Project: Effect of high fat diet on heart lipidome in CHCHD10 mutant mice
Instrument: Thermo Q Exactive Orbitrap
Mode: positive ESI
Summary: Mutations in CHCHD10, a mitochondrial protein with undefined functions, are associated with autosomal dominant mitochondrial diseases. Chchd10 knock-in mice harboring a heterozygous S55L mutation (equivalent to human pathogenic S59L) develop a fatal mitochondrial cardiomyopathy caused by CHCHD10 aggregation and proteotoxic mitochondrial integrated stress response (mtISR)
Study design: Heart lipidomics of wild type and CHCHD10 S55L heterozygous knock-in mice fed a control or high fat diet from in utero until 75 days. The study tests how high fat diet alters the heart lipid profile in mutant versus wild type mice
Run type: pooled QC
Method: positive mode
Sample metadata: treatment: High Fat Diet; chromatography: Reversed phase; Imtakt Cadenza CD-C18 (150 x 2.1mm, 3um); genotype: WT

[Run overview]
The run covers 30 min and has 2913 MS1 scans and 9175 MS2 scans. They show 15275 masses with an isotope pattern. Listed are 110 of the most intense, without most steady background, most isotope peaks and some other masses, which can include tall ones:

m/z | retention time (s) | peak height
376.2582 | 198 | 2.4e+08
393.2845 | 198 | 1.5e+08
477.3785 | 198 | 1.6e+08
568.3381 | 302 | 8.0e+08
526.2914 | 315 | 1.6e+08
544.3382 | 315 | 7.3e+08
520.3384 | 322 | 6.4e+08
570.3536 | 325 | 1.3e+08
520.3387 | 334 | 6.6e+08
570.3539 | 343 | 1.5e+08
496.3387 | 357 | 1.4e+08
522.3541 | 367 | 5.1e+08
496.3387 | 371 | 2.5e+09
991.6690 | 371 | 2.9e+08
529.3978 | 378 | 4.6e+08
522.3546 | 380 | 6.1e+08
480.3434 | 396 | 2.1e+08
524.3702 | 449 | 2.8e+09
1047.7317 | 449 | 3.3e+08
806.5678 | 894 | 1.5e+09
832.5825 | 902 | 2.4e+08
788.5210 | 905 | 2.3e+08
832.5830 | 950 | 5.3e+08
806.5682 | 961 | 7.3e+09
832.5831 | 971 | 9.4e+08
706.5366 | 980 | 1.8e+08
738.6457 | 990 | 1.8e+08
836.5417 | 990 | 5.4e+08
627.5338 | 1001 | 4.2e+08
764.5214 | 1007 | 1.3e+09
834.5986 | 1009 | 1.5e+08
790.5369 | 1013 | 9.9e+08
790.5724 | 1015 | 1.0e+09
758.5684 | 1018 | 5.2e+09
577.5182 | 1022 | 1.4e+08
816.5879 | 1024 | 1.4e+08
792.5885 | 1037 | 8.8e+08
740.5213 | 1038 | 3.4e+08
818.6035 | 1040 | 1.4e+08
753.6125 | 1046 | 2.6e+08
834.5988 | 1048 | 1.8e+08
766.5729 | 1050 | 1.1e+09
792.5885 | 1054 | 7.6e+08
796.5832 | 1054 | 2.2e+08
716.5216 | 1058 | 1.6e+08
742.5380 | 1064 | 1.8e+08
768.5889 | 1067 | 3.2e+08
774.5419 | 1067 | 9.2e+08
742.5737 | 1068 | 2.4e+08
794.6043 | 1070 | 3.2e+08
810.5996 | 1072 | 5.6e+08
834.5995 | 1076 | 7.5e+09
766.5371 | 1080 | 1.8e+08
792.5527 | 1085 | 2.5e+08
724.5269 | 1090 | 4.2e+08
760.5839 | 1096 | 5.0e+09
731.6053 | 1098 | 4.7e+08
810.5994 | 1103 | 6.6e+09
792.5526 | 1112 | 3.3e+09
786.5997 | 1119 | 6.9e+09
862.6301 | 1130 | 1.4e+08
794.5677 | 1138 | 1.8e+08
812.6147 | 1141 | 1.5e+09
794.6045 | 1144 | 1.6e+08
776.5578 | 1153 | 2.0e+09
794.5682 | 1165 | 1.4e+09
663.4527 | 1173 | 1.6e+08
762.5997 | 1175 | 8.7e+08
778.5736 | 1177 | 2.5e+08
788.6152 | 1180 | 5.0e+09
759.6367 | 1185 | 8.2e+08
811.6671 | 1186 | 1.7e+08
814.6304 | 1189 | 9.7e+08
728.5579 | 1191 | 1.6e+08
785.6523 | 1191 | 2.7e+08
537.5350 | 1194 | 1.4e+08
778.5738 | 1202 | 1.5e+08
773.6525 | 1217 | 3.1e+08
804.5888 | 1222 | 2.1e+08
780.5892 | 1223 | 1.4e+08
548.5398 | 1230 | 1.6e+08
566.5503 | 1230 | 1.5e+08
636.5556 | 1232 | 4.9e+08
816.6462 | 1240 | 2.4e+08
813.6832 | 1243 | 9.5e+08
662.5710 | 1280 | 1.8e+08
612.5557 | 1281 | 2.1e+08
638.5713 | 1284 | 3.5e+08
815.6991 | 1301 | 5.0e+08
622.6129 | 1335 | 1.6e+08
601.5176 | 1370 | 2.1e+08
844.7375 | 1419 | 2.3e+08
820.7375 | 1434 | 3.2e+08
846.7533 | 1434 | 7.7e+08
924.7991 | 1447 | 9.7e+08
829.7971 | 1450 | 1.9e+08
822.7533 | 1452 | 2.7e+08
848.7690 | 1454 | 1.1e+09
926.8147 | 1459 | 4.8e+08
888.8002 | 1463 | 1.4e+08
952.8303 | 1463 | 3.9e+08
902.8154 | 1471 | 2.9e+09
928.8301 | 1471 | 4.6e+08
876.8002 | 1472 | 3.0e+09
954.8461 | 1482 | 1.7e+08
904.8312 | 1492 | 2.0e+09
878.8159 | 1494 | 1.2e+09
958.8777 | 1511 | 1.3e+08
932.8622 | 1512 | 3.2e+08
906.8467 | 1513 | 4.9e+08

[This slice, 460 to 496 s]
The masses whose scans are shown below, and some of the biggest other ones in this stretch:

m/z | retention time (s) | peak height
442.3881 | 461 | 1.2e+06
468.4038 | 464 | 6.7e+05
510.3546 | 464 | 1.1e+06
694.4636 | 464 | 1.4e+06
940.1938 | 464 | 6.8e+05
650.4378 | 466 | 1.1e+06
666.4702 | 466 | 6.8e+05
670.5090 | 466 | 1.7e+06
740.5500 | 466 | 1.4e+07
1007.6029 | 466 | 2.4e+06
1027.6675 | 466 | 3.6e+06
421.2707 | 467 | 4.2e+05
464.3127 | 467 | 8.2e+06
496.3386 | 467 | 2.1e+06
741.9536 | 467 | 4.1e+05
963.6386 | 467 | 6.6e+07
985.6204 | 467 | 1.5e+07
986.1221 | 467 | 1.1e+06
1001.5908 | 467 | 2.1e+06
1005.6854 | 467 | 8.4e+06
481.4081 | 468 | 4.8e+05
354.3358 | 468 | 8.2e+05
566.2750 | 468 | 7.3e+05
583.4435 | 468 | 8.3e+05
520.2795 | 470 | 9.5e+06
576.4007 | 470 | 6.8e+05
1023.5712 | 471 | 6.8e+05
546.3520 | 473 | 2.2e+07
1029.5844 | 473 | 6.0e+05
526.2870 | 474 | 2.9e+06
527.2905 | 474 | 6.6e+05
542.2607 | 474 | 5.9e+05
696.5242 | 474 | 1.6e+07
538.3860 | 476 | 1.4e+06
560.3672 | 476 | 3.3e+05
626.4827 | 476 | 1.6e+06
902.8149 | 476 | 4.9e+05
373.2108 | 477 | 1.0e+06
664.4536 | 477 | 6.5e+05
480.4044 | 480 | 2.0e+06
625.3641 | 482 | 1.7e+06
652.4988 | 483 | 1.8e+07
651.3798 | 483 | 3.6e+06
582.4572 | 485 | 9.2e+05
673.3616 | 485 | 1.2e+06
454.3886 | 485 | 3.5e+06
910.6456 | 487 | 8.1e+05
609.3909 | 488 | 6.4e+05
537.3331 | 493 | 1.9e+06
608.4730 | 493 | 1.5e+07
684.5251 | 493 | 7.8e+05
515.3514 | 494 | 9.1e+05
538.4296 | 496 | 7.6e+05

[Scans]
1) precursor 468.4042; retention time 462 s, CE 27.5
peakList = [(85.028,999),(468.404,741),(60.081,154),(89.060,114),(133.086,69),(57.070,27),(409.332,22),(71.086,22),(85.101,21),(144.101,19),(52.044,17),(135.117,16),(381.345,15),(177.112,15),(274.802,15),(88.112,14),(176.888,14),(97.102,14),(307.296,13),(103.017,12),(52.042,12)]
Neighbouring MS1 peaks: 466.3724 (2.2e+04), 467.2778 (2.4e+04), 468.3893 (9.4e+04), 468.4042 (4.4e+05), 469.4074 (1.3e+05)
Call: Fragments are those of a acylcarnitine. Mass fits CAR 21:1, C28H53NO4, as [M+H]+.

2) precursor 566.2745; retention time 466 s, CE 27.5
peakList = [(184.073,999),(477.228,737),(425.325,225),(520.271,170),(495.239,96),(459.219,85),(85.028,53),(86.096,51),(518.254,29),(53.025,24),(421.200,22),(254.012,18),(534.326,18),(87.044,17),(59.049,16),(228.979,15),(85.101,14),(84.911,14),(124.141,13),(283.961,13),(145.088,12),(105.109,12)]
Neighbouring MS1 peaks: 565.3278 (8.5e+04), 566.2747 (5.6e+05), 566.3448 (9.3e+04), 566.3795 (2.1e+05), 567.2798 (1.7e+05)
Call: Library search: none. No formula scored well. Losses from the precursor: CH2O2 to 520.271. Low-mass fragments fit 86.096 C5H12N+, 85.028 C4H5O2+.

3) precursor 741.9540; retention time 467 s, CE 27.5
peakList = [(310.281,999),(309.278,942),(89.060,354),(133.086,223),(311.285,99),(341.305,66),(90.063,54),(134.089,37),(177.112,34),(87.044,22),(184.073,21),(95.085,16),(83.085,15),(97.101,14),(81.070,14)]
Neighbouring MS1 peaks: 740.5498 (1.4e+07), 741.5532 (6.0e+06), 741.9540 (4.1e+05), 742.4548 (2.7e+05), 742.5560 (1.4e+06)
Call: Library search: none. No formula scored well. Low-mass fragments fit 133.086 C6H13O3+, 89.060 C4H9O2+. Commonly read as 133.086 (polyethylene glycol unit), 89.060 (polyethylene glycol unit), though other structures fit. The spectrum may be mixed.

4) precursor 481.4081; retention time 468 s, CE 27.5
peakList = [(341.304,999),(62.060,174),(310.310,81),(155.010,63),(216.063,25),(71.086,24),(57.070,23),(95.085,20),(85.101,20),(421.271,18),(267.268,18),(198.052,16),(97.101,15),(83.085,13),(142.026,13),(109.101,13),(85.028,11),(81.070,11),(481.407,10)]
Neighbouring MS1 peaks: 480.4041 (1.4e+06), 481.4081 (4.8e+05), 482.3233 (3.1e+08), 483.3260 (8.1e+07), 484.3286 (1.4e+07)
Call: Ion formula C29H54NO4+; adduct and structure open. (p = 0.91) Likely class: Fatty Acyls. What was isolated is the M+1 isotope of that ion.

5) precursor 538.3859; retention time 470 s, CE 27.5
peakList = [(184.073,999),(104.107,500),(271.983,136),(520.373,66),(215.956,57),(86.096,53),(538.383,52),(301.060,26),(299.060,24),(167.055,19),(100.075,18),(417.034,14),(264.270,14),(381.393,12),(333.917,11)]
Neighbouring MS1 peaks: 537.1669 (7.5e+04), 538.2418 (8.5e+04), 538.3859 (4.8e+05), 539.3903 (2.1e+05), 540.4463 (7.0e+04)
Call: Fragments are those of a lysophosphatidylcholine. Mass fits LPC 19:0, C27H56NO7P, as [M+H]+. Branching and the place of the chain on the backbone are not determined.

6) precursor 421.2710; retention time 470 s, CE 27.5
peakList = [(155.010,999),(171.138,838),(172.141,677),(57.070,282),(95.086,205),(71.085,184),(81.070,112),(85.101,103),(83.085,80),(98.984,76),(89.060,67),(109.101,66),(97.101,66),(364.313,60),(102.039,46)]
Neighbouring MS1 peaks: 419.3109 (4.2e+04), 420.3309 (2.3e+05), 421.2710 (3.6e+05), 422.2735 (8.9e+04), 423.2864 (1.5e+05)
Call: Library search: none. No formula scored well. Low-mass fragments fit 171.138 C10H19O2+, 95.086 C7H11+, 81.070 C6H9+, 71.085 C5H11+, 57.070 C4H9+.

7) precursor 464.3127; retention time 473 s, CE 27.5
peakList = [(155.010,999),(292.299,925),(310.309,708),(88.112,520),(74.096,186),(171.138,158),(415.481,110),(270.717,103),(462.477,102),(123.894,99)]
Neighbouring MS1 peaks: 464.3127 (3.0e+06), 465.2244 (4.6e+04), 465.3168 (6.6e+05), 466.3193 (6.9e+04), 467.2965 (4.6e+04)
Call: Likely the lipid LPE O-18:2 (C23H46NO6P, [M+H]+). (p = 0.85)

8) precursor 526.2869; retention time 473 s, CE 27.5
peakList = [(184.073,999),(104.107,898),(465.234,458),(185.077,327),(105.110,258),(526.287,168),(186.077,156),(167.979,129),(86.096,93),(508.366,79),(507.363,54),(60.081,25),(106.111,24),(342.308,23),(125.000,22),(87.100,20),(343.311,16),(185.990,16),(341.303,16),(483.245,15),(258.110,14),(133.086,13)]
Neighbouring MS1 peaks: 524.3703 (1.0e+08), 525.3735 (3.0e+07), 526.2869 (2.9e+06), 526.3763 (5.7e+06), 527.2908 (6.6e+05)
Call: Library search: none. No formula scored well. Low-mass fragments fit 104.107 C5H14NO+, 86.096 C5H12N+. Commonly read as 104.107 (choline), though other structures fit. The spectrum may be mixed.

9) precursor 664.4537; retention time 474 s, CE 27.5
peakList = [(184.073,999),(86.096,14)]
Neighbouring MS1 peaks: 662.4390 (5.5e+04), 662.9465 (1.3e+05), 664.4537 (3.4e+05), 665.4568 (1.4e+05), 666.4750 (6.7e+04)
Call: C34H67NO9P+; most likely C34H66NO9P as [M+H]+. No structure assigned. (p = 0.84) Likely class: Glycerophospholipids.

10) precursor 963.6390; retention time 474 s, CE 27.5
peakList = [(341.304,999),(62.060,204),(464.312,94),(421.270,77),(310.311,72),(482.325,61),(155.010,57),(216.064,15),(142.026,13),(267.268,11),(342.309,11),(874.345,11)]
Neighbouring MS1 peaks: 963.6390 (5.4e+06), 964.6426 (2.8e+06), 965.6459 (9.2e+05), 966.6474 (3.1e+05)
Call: Tentative composition C46H97N2O14P2+. (p = 0.89) Likely class: Glycerophospholipids.

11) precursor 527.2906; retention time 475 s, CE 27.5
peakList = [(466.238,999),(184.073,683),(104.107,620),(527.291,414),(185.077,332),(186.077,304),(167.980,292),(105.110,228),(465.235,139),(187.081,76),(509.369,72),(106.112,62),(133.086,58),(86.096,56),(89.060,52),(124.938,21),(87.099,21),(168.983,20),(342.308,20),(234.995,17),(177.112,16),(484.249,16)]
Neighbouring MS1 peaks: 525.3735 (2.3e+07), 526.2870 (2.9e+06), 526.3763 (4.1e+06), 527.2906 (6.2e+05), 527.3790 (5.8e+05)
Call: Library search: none. No formula scored well. Low-mass fragments fit 133.086 C6H13O3+, 104.107 C5H14NO+, 89.060 C4H9O2+, 86.096 C5H12N+. Commonly read as 104.107 (choline), though other structures fit.

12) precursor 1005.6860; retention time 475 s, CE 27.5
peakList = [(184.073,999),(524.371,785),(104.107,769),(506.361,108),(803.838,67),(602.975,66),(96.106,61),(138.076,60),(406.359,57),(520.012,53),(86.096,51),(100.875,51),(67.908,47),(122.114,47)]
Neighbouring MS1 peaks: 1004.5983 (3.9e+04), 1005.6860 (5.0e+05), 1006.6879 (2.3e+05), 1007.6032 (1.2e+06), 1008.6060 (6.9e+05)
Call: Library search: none. No formula scored well. Low-mass fragments fit 104.107 C5H14NO+, 86.096 C5H12N+. Commonly read as 104.107 (choline), though other structures fit.

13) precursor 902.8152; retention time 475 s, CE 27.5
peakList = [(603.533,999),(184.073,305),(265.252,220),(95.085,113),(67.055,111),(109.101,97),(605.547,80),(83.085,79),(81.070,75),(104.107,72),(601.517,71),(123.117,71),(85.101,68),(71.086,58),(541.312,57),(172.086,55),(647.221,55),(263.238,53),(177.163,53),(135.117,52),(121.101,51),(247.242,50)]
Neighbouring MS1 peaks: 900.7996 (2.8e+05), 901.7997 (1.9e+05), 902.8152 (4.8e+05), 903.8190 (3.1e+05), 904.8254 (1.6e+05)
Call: triacylglycerol; TG 54:3; C57H104O6; [M+NH4]+. Only the total of carbons and double bonds is known.

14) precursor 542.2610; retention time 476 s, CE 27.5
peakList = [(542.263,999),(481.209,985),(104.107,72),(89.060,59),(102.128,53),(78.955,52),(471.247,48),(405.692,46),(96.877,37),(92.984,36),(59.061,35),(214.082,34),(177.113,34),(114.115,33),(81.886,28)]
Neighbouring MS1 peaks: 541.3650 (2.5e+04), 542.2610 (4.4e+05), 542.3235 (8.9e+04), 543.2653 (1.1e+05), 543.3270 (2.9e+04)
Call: Tentative composition C23H47KNNaO7P+. Another ion of the same compound would help confirm this. (p = 0.85)

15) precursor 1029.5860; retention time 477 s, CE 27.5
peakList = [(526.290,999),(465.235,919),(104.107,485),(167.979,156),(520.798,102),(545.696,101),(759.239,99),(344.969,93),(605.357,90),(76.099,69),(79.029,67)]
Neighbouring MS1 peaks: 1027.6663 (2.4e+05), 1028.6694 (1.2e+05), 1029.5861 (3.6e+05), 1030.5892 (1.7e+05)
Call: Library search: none. No formula scored well. Low-mass fragments fit 104.107 C5H14NO+, 79.029 C4H3N2+. Commonly read as 104.107 (choline), though other structures fit.

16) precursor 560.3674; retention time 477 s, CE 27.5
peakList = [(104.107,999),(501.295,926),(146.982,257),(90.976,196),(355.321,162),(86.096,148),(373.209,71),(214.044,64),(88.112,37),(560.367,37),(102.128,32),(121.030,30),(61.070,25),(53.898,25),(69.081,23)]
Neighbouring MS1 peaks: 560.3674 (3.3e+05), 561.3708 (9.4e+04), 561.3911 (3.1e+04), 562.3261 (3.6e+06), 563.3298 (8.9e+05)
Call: Elutes with scan 5, and the two masses fit one molecule, C27H56NO7P, as [M+H]+ there and [M+Na]+ here. Likely the lipid LPC 19:0 (C27H56NO7P, [M+Na]+). (p = 0.87)

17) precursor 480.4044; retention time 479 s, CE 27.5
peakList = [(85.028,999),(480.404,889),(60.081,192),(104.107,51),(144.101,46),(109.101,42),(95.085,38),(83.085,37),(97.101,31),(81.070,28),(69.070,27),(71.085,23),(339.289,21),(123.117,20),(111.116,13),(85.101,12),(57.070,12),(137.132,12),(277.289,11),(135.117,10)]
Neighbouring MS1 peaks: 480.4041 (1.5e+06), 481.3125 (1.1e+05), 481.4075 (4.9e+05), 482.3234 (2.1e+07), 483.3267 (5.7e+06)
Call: Ion formula C29H54NO4+; adduct and structure open. (p = 1.00) Likely class: Fatty Acyls.

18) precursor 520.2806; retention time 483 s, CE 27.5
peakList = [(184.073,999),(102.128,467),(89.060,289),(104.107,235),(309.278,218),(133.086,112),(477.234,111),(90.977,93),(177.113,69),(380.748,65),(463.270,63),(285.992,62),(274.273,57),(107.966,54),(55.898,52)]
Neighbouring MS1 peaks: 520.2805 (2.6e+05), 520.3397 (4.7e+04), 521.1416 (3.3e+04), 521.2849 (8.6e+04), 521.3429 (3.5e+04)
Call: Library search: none. No formula scored well. Low-mass fragments fit 133.086 C6H13O3+, 104.107 C5H14NO+, 102.128 C6H16N+, 89.060 C4H9O2+. Commonly read as 104.107 (choline), 89.060 (polyethylene glycol unit), though other structures fit.

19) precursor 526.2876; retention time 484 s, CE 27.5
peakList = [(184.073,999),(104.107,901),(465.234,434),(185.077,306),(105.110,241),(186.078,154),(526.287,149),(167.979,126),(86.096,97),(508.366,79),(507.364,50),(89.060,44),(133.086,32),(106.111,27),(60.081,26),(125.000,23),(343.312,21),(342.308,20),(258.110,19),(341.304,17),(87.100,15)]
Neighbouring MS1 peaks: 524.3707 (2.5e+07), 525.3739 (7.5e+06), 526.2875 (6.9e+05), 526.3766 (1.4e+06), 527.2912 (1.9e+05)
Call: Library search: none. No formula scored well. Low-mass fragments fit 104.107 C5H14NO+, 86.096 C5H12N+. Commonly read as 104.107 (choline), though other structures fit. The spectrum may be mixed.

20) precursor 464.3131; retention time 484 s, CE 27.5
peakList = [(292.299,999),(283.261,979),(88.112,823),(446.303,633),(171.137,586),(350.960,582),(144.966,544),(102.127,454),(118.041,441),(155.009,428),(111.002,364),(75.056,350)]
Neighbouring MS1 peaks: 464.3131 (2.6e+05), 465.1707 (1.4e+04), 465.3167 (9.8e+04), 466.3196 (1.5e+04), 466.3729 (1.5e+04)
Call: Likely the lipid LPE O-18:2 (C23H46NO6P, [M+H]+). A better scan would help confirm this. (p = 0.80)

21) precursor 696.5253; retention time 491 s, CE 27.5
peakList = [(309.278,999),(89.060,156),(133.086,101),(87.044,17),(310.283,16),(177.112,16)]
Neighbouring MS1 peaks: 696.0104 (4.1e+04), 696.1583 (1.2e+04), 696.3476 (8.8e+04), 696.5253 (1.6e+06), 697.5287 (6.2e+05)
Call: Tentatively CCCCCCCCC=CCCCCCCCC(=O)OCCOCCOCCOCCOCCOCCOCCOCCOCCO or a related isomer (C36H70O11, [M+NH4]+). (p = 0.65) Likely class: Fatty Acyls.

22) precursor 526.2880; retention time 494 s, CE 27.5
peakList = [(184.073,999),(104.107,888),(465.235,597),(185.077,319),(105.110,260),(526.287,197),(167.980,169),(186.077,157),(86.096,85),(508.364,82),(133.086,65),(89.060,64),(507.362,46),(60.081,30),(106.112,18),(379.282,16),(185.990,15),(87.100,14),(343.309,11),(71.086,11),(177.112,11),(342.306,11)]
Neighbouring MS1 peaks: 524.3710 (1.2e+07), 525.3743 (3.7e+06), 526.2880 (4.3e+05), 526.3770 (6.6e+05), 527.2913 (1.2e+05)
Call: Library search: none. No formula scored well. Low-mass fragments fit 133.086 C6H13O3+, 104.107 C5H14NO+, 89.060 C4H9O2+, 86.096 C5H12N+. Commonly read as 104.107 (choline), though other structures fit. The spectrum may be mixed.

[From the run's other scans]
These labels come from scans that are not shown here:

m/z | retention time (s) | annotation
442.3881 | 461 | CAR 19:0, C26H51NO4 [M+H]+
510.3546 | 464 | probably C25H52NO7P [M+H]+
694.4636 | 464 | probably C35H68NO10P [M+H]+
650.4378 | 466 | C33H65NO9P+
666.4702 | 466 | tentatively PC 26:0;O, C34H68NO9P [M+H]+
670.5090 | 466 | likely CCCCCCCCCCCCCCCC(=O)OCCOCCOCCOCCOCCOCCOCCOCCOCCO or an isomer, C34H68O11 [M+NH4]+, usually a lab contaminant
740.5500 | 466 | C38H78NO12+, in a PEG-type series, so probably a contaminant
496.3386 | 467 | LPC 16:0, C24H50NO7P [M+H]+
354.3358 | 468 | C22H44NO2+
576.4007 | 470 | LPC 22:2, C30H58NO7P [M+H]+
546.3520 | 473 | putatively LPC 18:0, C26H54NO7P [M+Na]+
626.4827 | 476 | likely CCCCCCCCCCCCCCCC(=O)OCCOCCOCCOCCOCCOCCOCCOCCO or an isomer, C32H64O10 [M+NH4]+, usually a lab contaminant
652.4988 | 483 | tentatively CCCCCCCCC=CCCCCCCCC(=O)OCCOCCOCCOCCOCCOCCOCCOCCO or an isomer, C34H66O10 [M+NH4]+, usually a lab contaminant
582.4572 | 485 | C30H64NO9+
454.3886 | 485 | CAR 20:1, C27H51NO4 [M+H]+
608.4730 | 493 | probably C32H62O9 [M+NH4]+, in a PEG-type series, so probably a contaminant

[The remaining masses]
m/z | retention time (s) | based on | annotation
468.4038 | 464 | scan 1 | CAR 21:1, C28H53NO4 [M+H]+
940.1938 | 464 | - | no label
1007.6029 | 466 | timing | probably [M+2Na-H]+ of the molecule that gives 963.6386 (tentatively C46H96N2O14P2)
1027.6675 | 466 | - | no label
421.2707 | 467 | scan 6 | no label
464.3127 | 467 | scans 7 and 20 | likely LPE O-18:2, C23H46NO6P [M+H]+
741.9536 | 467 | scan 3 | no label
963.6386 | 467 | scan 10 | tentatively C46H97N2O14P2+, which with 985.6204, 1001.5908 and 1007.6029 fits [M+H]+ of C46H96N2O14P2
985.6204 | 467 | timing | probably [M+Na]+ of the molecule that gives 963.6386 (tentatively C46H96N2O14P2)
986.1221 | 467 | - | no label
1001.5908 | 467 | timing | probably [M+K]+ of the molecule that gives 963.6386 (tentatively C46H96N2O14P2)
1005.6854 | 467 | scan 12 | no label
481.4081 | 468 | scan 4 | perhaps an isotope peak of C29H54NO4+
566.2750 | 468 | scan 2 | no label
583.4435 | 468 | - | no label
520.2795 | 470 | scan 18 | no label
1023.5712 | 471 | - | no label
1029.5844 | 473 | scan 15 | no label
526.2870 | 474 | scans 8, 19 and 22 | no label
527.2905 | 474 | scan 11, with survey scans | probably an isotope peak of 526.2870
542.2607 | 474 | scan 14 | tentatively C23H47KNNaO7P+
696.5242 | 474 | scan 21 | tentatively CCCCCCCCC=CCCCCCCCC(=O)OCCOCCOCCOCCOCCOCCOCCOCCOCCO or an isomer, C36H70O11 [M+NH4]+, usually a lab contaminant
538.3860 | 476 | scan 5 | LPC 19:0, C27H56NO7P [M+H]+
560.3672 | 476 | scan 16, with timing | probably [M+Na]+ of the molecule that gives 538.3860 (LPC 19:0)
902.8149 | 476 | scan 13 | TG 54:3, C57H104O6 [M+NH4]+
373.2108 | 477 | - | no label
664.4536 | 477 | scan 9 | probably C34H66NO9P [M+H]+
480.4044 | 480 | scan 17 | C29H54NO4+
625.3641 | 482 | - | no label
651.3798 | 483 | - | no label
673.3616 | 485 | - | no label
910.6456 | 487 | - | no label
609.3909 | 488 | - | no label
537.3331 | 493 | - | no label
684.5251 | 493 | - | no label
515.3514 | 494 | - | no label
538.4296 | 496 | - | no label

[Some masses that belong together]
- At 467 s, 4 masses probably come from one molecule, C46H96N2O14P2: 963.6386 [M+H]+, 985.6204 [M+Na]+, 1001.5908 [M+K]+ and 1007.6029 [M+2Na-H]+.
- At 476 s, 2 masses probably come from one molecule, LPC 19:0 (C27H56NO7P): 538.3860 [M+H]+ and 560.3672 [M+Na]+.